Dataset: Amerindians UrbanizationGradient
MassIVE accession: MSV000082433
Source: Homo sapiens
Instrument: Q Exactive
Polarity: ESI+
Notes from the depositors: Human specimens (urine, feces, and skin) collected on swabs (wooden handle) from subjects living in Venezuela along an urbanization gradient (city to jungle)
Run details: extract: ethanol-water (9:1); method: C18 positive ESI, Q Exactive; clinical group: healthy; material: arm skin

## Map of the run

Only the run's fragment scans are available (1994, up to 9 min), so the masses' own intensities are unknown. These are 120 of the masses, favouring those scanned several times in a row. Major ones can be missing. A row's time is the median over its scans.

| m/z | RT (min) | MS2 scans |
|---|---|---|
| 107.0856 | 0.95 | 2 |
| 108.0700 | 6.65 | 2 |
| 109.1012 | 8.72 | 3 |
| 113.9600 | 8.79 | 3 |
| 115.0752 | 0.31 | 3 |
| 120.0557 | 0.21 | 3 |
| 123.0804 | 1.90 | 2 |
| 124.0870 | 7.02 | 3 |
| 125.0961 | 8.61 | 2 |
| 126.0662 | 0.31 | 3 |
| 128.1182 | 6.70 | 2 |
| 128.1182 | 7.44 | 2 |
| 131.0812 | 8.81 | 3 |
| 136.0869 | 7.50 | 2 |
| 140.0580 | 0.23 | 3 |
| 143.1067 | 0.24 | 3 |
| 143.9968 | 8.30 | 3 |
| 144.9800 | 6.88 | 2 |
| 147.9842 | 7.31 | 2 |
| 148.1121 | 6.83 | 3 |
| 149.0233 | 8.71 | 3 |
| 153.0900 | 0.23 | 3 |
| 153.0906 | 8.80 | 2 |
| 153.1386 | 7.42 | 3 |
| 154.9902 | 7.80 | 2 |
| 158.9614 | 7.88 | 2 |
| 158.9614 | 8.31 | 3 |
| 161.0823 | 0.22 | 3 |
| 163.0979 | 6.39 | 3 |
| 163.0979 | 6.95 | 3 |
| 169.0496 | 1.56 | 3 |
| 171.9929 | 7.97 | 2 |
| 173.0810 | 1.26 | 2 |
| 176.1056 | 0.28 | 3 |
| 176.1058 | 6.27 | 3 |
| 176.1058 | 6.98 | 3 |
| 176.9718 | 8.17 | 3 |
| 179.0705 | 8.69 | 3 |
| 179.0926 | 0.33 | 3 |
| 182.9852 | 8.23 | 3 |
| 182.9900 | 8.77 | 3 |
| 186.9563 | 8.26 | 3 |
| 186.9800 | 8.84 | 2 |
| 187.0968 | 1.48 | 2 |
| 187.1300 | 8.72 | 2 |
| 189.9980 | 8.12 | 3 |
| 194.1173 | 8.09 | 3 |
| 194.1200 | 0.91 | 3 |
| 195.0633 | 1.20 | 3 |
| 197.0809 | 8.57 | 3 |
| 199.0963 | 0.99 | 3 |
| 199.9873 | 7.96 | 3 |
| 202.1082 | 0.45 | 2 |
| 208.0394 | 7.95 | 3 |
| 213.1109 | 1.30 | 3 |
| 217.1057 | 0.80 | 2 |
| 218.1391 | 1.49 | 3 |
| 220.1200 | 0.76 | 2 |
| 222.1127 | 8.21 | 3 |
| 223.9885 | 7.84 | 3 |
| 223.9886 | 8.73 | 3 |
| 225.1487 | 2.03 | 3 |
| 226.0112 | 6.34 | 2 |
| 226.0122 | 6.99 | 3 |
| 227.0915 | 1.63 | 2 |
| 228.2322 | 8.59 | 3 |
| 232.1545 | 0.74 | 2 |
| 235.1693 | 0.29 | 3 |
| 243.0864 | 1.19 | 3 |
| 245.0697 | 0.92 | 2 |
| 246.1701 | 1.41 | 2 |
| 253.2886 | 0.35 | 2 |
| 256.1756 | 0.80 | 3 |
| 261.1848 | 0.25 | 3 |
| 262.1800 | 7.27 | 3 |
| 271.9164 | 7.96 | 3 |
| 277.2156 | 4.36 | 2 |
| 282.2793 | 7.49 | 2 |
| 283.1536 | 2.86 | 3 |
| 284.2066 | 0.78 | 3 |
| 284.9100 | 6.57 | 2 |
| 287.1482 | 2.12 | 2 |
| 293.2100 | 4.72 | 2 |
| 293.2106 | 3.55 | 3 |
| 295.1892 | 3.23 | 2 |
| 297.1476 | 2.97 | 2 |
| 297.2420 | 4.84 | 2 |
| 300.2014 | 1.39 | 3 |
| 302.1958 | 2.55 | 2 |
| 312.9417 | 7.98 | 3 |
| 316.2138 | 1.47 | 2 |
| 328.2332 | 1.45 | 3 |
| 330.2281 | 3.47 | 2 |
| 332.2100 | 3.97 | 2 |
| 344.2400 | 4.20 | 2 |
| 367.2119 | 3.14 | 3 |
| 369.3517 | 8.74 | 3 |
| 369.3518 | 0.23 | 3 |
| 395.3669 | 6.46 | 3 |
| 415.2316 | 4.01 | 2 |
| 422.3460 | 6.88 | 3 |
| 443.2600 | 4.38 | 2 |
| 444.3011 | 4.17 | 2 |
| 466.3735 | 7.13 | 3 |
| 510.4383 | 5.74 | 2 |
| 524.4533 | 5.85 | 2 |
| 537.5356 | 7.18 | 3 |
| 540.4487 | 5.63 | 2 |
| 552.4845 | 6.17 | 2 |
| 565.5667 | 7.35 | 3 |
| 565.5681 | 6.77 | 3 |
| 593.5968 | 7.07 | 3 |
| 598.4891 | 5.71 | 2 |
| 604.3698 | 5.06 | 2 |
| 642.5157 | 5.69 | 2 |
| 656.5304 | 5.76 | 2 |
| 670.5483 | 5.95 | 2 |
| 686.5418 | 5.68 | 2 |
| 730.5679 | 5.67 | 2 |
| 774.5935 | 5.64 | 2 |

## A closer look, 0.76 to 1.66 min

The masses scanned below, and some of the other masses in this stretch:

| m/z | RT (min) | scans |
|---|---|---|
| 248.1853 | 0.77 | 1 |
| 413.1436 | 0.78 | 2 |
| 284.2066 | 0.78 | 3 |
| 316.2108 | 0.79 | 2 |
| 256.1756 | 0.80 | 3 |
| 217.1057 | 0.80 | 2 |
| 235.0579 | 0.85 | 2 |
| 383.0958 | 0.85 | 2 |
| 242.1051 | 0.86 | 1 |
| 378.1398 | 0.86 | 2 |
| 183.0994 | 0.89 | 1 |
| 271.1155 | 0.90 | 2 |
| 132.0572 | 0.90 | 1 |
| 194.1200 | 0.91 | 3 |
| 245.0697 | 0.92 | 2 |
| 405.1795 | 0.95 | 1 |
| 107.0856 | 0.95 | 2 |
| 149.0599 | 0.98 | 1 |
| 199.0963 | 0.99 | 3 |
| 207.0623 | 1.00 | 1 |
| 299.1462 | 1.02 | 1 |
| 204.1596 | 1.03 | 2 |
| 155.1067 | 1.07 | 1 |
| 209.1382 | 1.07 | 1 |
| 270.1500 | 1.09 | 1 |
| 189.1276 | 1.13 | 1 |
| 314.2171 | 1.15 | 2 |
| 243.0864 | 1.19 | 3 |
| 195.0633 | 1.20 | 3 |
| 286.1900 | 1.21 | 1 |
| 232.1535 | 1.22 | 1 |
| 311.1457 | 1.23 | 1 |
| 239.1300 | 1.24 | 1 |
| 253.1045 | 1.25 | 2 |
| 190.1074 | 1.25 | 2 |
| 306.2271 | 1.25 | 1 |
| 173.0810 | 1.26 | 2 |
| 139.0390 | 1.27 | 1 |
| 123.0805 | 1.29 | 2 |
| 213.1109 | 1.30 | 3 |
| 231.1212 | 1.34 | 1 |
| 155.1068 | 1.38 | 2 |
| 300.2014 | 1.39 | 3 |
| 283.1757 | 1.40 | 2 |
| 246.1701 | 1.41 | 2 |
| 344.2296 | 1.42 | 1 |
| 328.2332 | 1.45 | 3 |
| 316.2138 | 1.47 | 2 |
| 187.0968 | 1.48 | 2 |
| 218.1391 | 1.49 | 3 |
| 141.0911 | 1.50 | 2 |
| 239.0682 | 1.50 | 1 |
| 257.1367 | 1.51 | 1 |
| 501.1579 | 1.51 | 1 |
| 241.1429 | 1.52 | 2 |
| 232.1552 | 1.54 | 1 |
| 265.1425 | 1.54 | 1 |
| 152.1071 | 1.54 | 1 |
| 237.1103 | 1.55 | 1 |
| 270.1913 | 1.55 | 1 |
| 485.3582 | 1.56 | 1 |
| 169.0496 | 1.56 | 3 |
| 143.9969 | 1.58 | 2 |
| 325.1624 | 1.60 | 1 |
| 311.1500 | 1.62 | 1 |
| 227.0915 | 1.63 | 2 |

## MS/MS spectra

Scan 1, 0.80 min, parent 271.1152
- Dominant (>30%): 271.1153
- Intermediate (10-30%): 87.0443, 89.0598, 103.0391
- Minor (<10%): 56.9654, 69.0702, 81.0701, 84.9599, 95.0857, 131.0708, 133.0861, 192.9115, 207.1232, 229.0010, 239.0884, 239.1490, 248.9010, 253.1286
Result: Likely formula C11H20O6 ([M+Na]+, ion C11H20NaO6+). Confidence 0.86.
Fragment ions: m/z 271.1153 C11H20NaO6+ (precursor) | m/z 239.0884 C10H16NaO5+ (CH4O lost) | m/z 207.1232 C9H19O5+ (C2HNaO lost) | m/z 133.0861 C6H13O3+ (C5H7NaO3 lost) | m/z 131.0708 C6H11O3+ (C5H9NaO3 lost) | m/z 103.0391 C4H7O3+ (C7H13NaO3 lost) | m/z 95.0857 C7H11+ (C4H9NaO6 lost) | m/z 89.0598 C4H9O2+ (C7H11NaO4 lost) | m/z 87.0443 C4H7O2+ (C7H13NaO4 lost) | m/z 81.0701 C6H9+ (C5H11NaO6 lost) | m/z 69.0702 C5H9+
Ranked candidates for C11H20O6 [M+Na]+: C=C(C)C1(O)C(OC)C(OC)COC1(O)CO: 0.06 | COC1CC2C(O)C(O)C(C)(O)C2C(OC)O1 (in silico): 0.04 | other: 0.90

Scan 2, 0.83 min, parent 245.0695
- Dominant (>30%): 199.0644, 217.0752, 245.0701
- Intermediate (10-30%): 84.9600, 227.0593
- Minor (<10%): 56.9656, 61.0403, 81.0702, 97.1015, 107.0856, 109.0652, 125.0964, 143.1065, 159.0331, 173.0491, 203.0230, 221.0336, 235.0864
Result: Likely metal adduct ion. Confidence 0.62.

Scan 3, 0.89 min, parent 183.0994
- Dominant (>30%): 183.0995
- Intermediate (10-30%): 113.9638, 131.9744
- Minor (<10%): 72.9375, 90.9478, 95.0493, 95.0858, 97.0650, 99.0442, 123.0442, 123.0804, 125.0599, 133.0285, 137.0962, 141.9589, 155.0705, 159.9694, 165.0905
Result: Tentative composition C6H11N6O+. A better scan would help confirm this.

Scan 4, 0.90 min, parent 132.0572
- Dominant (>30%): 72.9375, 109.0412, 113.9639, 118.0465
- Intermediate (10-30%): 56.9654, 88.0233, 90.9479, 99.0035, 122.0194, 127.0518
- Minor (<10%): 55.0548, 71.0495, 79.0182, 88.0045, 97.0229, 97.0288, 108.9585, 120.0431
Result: Low-mass fragments fit 79.0182 C5H3O+, 55.0548 C4H7+. No confident formula. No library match.

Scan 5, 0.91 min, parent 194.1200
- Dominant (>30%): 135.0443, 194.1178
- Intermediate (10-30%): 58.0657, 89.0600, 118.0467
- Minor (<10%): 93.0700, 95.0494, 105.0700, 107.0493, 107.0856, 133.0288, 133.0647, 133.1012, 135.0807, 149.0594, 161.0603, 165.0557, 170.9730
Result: Low-mass fragments fit 89.0600 C4H9O2+, 58.0657 C3H8N+. No confident formula. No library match.

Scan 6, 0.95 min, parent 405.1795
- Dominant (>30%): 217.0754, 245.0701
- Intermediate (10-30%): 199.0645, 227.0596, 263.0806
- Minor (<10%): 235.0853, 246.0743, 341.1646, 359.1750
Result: Ranked ion formulas (unconfirmed): C15H35O8P2+ 0.22; C16H29N4O6S+ 0.11. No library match.

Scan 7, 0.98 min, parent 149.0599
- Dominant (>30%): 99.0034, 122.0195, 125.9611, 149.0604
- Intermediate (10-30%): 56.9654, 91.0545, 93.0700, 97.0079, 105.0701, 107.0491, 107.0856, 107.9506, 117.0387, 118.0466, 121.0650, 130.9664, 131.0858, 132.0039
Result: The ion is C9H9O2+. A better scan would help confirm this. Some main peaks are unassigned, so the spectrum may be mixed.

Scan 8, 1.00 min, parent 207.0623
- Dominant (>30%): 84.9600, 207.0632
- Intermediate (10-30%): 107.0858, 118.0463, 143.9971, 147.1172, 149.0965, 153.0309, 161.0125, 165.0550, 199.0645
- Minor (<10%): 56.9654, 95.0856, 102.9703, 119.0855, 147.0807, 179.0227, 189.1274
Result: Tentative composition C9H12NaO4+. This ion alone may not settle the call.

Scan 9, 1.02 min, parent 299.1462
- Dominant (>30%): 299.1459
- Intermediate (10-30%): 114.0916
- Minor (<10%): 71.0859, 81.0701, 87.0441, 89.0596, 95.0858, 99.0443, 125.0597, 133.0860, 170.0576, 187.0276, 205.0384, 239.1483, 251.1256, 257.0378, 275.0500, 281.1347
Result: Tentative composition C13H24NaO6+. A better scan would help confirm this.

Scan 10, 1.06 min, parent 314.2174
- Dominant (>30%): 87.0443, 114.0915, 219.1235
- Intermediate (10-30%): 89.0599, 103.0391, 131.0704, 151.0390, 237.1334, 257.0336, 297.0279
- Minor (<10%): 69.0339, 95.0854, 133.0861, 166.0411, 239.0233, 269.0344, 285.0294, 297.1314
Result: Tentative composition C13H32NO7+. This spectrum alone may not be enough to confirm it. Confidence 0.68.
Fragment ions: m/z 237.1334 C10H21O6+ | m/z 219.1235 C10H19O5+ | m/z 133.0861 C6H13O3+ | m/z 131.0704 C6H11O3+ | m/z 103.0391 C4H7O3+ | m/z 95.0854 C7H11+ | m/z 89.0599 C4H9O2+ | m/z 87.0443 C4H7O2+ | m/z 69.0339 C4H5O+

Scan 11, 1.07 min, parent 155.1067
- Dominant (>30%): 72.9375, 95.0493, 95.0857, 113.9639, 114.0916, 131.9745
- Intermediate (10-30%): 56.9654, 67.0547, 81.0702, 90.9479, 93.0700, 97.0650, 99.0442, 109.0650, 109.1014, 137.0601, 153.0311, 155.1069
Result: Likely formula C9H14O2 ([M+H]+, ion C9H15O2+). Some main peaks are unassigned, so the spectrum may be mixed.

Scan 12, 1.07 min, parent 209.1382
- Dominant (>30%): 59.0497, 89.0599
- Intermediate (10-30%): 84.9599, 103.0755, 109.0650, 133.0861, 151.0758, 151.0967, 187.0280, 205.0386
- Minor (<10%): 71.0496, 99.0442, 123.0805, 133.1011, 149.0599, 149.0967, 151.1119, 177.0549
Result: Likely formula C9H20O5 ([M+H]+, ion C9H21O5+). Confidence 0.90.
Fragment ions: m/z 151.0967 C6H15O4+ (C3H6O lost) | m/z 133.0861 C6H13O3+ (C3H8O2 lost) | m/z 109.0650 C7H9O+ | m/z 103.0755 C5H11O2+ (C4H10O3 lost) | m/z 99.0442 C5H7O2+ | m/z 89.0599 C4H9O2+ (C5H12O3 lost) | m/z 71.0496 C4H7O+ | m/z 59.0497 C3H7O+ (C6H14O4 lost)
Ranked candidates for C9H20O5 [M+H]+: COCCOCCOCCOCCO: 0.47 | 1-[2-[2-(2-hydroxyethoxy)ethoxy]ethoxy]propan-1-ol, CCC(O)OCCOCCOCCO: 0.03 | 3-[2-[2-(2-hydroxyethoxy)ethoxy]ethoxy]propan-1-ol, OCCCOCCOCCOCCO (in silico): 0.03 | other: 0.47

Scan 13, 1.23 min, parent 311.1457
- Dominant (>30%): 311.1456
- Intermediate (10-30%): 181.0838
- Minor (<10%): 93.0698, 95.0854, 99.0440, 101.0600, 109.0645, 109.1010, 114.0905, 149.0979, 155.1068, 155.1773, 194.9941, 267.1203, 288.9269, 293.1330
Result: Likely formula C14H24O6 ([M+Na]+, ion C14H24NaO6+). Confidence 0.98.
Fragment ions: m/z 311.1456 C14H24NaO6+ (precursor) | m/z 267.1203 C12H20NaO5+ (C2H4O lost) | m/z 181.0838 C8H14NaO3+ (C6H10O3 lost) | m/z 155.1068 C9H15O2+ (C5H9NaO4 lost) | m/z 109.1010 C8H13+ | m/z 109.0645 C7H9O+ | m/z 101.0600 C5H9O2+ | m/z 99.0440 C5H7O2+ | m/z 95.0854 C7H11+ | m/z 93.0698 C7H9+

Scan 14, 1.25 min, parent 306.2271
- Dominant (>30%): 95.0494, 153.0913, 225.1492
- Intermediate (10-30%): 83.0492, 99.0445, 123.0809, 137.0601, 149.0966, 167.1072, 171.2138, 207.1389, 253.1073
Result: Tentative composition C15H32NO5+. Confidence 0.69.
Fragment ions: m/z 225.1492 C13H21O3+ | m/z 207.1389 C13H19O2+ | m/z 167.1072 C10H15O2+ | m/z 153.0913 C9H13O2+ | m/z 149.0966 C10H13O+ | m/z 137.0601 C8H9O2+ | m/z 99.0445 C5H7O2+ | m/z 95.0494 C6H7O+ | m/z 83.0492 C5H7O+

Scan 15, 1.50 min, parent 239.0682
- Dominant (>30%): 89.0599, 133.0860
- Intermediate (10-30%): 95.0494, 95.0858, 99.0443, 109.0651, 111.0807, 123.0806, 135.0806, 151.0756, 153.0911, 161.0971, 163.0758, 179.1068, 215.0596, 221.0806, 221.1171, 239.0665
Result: Likely formula C10H16O4 ([M+K]+, ion C10H16KO4+). Confidence 0.76.
Fragment ions: m/z 239.0665 C10H16KO4+ (precursor) | m/z 163.0758 C10H11O2+ | m/z 153.0911 C9H13O2+ (CH3KO2 lost) | m/z 151.0756 C9H11O2+ | m/z 135.0806 C9H11O+ | m/z 133.0860 C6H13O3+ (C4H3KO lost) | m/z 111.0807 C7H11O+ (C3H5KO3 lost) | m/z 109.0651 C7H9O+ (C3H7KO3 lost) | m/z 99.0443 C5H7O2+ (C5H9KO2 lost) | m/z 95.0858 C7H11+ (C3H5KO4 lost) | m/z 95.0494 C6H7O+ (C4H9KO3 lost) | m/z 89.0599 C4H9O2+ (C6H7KO2 lost)

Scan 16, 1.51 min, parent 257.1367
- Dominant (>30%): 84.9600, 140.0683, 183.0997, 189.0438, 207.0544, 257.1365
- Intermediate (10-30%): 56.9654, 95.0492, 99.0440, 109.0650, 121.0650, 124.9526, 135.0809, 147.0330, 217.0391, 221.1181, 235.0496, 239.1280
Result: Low-mass fragments fit 121.0650 C8H9O+, 109.0650 C7H9O+. No confident formula. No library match.

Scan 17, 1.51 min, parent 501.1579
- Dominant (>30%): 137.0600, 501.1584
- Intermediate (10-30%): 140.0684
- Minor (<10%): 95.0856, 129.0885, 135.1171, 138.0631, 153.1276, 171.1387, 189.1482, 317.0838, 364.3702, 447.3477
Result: [M+Na]+ of C20H30O13; a weak lead is Kelampayoside A, COc1cc(OC2OC(COC3OCC(O)(CO)C3O)C(O)C(O)C2O)cc(OC)c1OC or something close to it. Confidence 0.63.
Fragment ions: m/z 501.1584 C20H30NaO13+ (precursor) | m/z 317.0838 C11H18NaO9+ (C9H12O4 lost) | m/z 189.1482 C10H21O3+ | m/z 153.1276 C10H17O+ | m/z 137.0600 C8H9O2+ | m/z 135.1171 C10H15+
Ranked candidates for C20H30O13 [M+Na]+: Kelampayoside A, COc1cc(OC2OC(COC3OCC(O)(CO)C3O)C(O)C(O)C2O)cc(OC)c1OC: 0.14 | COc1cc(OC2OC(COC3OCC(O)C(O)C3O)C(O)C(O)C2O)cc(OC)c1OC: 0.04 | other: 0.82

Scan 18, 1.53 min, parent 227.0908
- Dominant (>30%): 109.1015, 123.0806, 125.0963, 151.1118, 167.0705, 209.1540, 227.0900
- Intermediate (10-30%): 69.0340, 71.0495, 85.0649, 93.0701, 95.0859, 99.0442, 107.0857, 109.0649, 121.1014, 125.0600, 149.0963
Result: Losses from the precursor: C2H4O2 to 167.0705. Low-mass fragments fit 125.0600 C7H9O2+, 121.1014 C9H13+, 109.1015 C8H13+, 109.0649 C7H9O+, 107.0857 C8H11+, 95.0859 C7H11+, 93.0701 C7H9+, 85.0649 C5H9O+, 71.0495 C4H7O+, 69.0340 C4H5O+. No confident formula. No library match.

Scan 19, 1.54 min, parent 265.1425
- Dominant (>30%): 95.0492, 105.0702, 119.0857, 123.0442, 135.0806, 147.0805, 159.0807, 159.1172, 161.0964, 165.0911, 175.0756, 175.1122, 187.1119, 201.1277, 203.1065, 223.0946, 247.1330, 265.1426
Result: Losses from the precursor: H2O to 247.1330, C3H6 to 223.0946, CH2O2 + H2O to 201.1277, C6H10O4 to 119.0857. Low-mass fragments fit 159.1172 C12H15+, 119.0857 C9H11+, 105.0702 C8H9+. No confident formula. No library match.

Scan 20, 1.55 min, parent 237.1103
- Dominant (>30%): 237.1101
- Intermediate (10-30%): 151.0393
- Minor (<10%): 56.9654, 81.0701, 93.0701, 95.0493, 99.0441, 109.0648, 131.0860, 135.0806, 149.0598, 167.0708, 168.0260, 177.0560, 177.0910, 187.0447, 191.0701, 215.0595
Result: Tentative composition C11H18NaO4+. This spectrum alone may not be enough to confirm it. Confidence 0.76.
Fragment ions: m/z 237.1101 C11H18NaO4+ (precursor) | m/z 177.0910 C11H13O2+ | m/z 167.0708 C9H11O3+ | m/z 149.0598 C9H9O2+ | m/z 135.0806 C9H11O+ | m/z 131.0860 C10H11+ | m/z 109.0648 C7H9O+ (C4H9NaO3 lost) | m/z 99.0441 C5H7O2+ (C6H11NaO2 lost) | m/z 95.0493 C6H7O+ (C5H11NaO3 lost) | m/z 93.0701 C7H9+ (C4H9NaO4 lost) | m/z 81.0701 C6H9+ (C5H9NaO4 lost)

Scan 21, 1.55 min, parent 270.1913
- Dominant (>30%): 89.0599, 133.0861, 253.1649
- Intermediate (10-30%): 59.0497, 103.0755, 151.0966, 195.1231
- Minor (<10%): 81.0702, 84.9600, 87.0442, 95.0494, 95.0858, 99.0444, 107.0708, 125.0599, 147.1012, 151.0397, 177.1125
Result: Likely formula C11H24O6 ([M+NH4]+, ion C11H28NO6+). Confidence 0.97. Class: Organooxygen compounds.
Fragment ions: m/z 253.1649 C11H25O6+ (NH3 lost) | m/z 195.1231 C8H19O5+ (C3H9NO lost) | m/z 177.1125 C8H17O4+ | m/z 151.0966 C6H15O4+ (C5H13NO2 lost) | m/z 147.1012 C7H15O3+ | m/z 133.0861 C6H13O3+ | m/z 125.0599 C7H9O2+ | m/z 107.0708 C4H11O3+ (C7H17NO3 lost) | m/z 103.0755 C5H11O2+ | m/z 99.0444 C5H7O2+ | m/z 89.0599 C4H9O2+ | m/z 81.0702 C6H9+ | m/z 59.0497 C3H7O+
Ranked candidates for C11H24O6 [M+NH4]+: CC(CO)OCCOCCOCCOCCO (in silico): 0.10 | CC(O)COCCOCCOCCOCCO: 0.10 | 2,5,8,11,14-Pentaoxahexadecan-16-ol, COCCOCCOCCOCCOCCO: 0.07 | other: 0.73

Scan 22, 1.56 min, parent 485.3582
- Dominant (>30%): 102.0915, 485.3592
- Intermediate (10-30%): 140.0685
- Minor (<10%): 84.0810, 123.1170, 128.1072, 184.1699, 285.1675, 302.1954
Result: [M+H]+ of C26H48N2O6, probably CC1(C)CC(OC(=O)CCC(=O)OC2CC(C)(C)N(CCO)C(C)(C)C2)CC(C)(C)N1CCO. Confidence 0.71. Class: Piperidines.
Fragment ions: m/z 485.3592 C26H49N2O6+ (precursor) | m/z 302.1954 C15H28NO5+ from *OC(=O)CCC(=O)OC1CC(C)(C)N(CCO)C(C)(C)C1 | m/z 184.1699 C11H22NO+ from *C1CC(C)(C)N(CCO)C(C)(C)C1 | m/z 128.1072 C7H14NO+ | m/z 123.1170 C9H15+ | m/z 102.0915 C5H12NO+ | m/z 84.0810 C5H10N+ tetrahydropyridinium (piperidine type)
Ranked candidates for C26H48N2O6 [M+H]+: CC1(C)CC(OC(=O)CCC(=O)OC2CC(C)(C)N(CCO)C(C)(C)C2)CC(C)(C)N1CCO: 0.71 | CCON1C(C)(C)CC(OC(=O)CCC(=O)OC2CC(C)(C)N(OCC)C(C)(C)C2)CC1(C)C: 0.04 | other: 0.25

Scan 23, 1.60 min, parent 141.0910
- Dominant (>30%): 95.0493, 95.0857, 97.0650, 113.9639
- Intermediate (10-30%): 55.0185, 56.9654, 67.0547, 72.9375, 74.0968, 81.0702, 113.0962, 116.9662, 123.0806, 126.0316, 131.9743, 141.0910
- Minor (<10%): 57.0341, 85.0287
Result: Likely formula C8H12O2 ([M+H]+, ion C8H13O2+). Confidence 0.75.
Fragment ions: m/z 141.0910 C8H13O2+ (precursor) | m/z 113.0962 C7H13O+ (CO lost) | m/z 97.0650 C6H9O+ (C2H4O lost) | m/z 95.0857 C7H11+ (CH2O2 lost) | m/z 95.0493 C6H7O+ (C2H6O lost) | m/z 85.0287 C4H5O2+ (C4H8 lost) | m/z 81.0702 C6H9+ (C2H4O2 lost) | m/z 67.0547 C5H7+ (C3H6O2 lost) | m/z 57.0341 C3H5O+ (C5H8O lost) | m/z 55.0185 C3H3O+ (C5H10O lost)

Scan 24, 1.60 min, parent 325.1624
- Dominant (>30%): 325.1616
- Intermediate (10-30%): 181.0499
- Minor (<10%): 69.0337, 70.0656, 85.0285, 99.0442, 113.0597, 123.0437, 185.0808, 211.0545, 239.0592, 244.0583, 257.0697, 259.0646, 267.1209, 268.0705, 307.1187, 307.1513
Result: The ion is C15H26NaO6+. A better scan would help confirm this.

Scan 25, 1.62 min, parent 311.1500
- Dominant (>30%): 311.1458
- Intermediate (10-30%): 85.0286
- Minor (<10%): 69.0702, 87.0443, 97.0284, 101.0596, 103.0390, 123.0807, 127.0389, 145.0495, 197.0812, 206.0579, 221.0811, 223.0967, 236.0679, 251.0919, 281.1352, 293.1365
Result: Ranked ion formulas (unconfirmed): C16H23O6+ 0.87. If right, neutral C16H22O6, [M+H]+. If C16H23O6+: assigned ions: 251.0919 C13H15O5+, 223.0967 C12H15O4+, 221.0811 C12H13O4+, 197.0812 C10H13O4+, 145.0495 C6H9O4+, 127.0389 C6H7O3+, 103.0390 C4H7O3+, 101.0596 C5H9O2+, 97.0284 C5H5O2+, 87.0443 C4H7O2+, 85.0286 C4H5O2+, 69.0702 C5H9+. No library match.

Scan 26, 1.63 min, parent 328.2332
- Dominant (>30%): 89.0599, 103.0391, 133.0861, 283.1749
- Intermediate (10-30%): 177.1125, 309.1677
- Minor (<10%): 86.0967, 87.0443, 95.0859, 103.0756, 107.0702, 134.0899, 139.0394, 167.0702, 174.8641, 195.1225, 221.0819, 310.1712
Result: Likely formula C14H30O7 ([M+NH4]+, ion C14H34NO7+). Confidence 0.87. Class: Organooxygen compounds.
Fragment ions: m/z 283.1749 C12H27O7+ (C2H7N lost) | m/z 177.1125 C8H17O4+ | m/z 133.0861 C6H13O3+ | m/z 103.0756 C5H11O2+ | m/z 103.0391 C4H7O3+ | m/z 89.0599 C4H9O2+
Ranked candidates for C14H30O7 [M+NH4]+: CCOCCOCCOCCOCCOCCOCCO: 0.38 | CCC(O)COCCOCCOCCOCCOCCO: 0.04 | other: 0.58

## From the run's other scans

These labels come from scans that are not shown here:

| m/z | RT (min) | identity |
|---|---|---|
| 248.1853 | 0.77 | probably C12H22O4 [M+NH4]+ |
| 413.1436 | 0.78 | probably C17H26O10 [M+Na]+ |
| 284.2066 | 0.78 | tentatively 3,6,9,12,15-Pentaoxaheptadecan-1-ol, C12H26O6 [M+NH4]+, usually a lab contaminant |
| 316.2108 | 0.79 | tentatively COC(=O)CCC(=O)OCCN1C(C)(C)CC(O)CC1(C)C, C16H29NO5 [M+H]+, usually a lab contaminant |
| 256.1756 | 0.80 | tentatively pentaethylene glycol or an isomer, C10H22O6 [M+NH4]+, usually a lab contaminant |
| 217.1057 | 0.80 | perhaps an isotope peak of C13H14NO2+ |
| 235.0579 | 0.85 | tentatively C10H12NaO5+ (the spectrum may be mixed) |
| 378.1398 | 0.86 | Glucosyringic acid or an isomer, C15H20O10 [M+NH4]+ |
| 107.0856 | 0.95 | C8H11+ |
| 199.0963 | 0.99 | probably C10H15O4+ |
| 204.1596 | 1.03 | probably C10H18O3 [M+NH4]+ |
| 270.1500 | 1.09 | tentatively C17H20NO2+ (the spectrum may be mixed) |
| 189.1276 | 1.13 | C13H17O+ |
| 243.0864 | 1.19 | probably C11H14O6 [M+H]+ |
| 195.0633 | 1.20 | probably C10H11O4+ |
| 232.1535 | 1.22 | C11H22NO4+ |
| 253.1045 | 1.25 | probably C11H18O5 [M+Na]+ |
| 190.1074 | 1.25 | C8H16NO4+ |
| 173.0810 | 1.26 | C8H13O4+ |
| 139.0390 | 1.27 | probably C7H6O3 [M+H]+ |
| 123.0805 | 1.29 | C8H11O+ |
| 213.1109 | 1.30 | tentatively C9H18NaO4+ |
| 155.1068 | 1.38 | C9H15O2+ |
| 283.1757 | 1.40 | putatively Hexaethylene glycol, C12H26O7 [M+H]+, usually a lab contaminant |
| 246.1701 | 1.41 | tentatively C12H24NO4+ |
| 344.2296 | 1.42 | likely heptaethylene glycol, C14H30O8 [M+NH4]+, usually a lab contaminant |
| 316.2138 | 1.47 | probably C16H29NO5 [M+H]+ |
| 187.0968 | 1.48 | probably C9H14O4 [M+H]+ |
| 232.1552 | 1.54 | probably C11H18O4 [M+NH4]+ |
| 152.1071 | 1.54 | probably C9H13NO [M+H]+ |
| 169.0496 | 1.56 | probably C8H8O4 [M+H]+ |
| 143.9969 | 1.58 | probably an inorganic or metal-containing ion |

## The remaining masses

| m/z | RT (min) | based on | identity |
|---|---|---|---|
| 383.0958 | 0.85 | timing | probably [M+Na]+ of the molecule that gives 378.1398 (Glucosyringic acid or an isomer) |
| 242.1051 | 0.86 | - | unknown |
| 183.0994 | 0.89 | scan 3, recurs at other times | tentatively C6H11N6O+ (perhaps background, or a peak's tail) |
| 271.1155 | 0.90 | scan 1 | probably C11H20O6 [M+Na]+ |
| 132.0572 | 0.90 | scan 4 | unknown |
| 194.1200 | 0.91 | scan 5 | unknown |
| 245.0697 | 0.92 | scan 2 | probably a metal adduct ion |
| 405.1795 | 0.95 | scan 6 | unknown |
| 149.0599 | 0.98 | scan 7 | probably C9H9O2+ (the spectrum may be mixed) |
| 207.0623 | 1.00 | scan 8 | tentatively C9H12NaO4+ |
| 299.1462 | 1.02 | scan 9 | tentatively C13H24NaO6+ |
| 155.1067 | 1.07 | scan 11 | probably C9H14O2 [M+H]+ (the spectrum may be mixed) |
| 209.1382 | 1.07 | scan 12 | probably C9H20O5 [M+H]+ |
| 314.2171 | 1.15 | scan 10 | tentatively C13H32NO7+ |
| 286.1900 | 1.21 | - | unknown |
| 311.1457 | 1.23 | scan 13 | probably C14H24O6 [M+Na]+ |
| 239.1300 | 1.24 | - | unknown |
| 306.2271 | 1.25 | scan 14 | tentatively C15H32NO5+ |
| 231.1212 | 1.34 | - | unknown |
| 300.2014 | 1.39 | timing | probably [M+NH4]+ of the molecule that gives 283.1757 (putatively Hexaethylene glycol), usually a lab contaminant |
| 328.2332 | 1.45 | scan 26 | probably C14H30O7 [M+NH4]+, in a PEG-type series, so probably a contaminant |
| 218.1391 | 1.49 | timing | probably [M+NH4]+ of the molecule that gives 239.0682 (C10H16O4) |
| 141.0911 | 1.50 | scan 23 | probably C8H12O2 [M+H]+ |
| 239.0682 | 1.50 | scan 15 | probably C10H16O4 [M+K]+ |
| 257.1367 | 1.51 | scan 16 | unknown |
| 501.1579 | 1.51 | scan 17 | tentatively Kelampayoside A or an isomer, C20H30O13 [M+Na]+ |
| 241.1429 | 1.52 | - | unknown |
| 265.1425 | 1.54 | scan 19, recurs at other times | unknown (perhaps background, or a peak's tail) |
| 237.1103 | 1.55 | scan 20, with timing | probably [M+Na]+ of the molecule that gives 232.1552 (C11H18O4) |
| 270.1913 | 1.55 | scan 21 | probably C11H24O6 [M+NH4]+, in a PEG-type series, so probably a contaminant |
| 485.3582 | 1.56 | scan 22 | likely CC1(C)CC(OC(=O)CCC(=O)OC2CC(C)(C)N(CCO)C(C)(C)C2)CC(C)(C)N1CCO, C26H48N2O6 [M+H]+, usually a lab contaminant |
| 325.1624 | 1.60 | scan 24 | probably C15H26NaO6+ |
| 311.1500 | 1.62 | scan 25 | unknown |
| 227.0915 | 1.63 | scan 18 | unknown |

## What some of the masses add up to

- At 0.86 min, 2 masses probably come from one molecule, Glucosyringic acid or an isomer (C15H20O10): 378.1398 [M+NH4]+ and 383.0958 [M+Na]+.
- At 1.40 min, 2 masses probably come from one molecule, putatively Hexaethylene glycol (C12H26O7), usually a lab contaminant: 283.1757 [M+H]+ and 300.2014 [M+NH4]+.
- At 1.50 min, 2 masses probably come from one molecule, C10H16O4: 239.0682 [M+K]+ and 218.1391 [M+NH4]+.
- At 1.54 min, 2 masses probably come from one molecule, C11H18O4: 232.1552 [M+NH4]+ and 237.1103 [M+Na]+.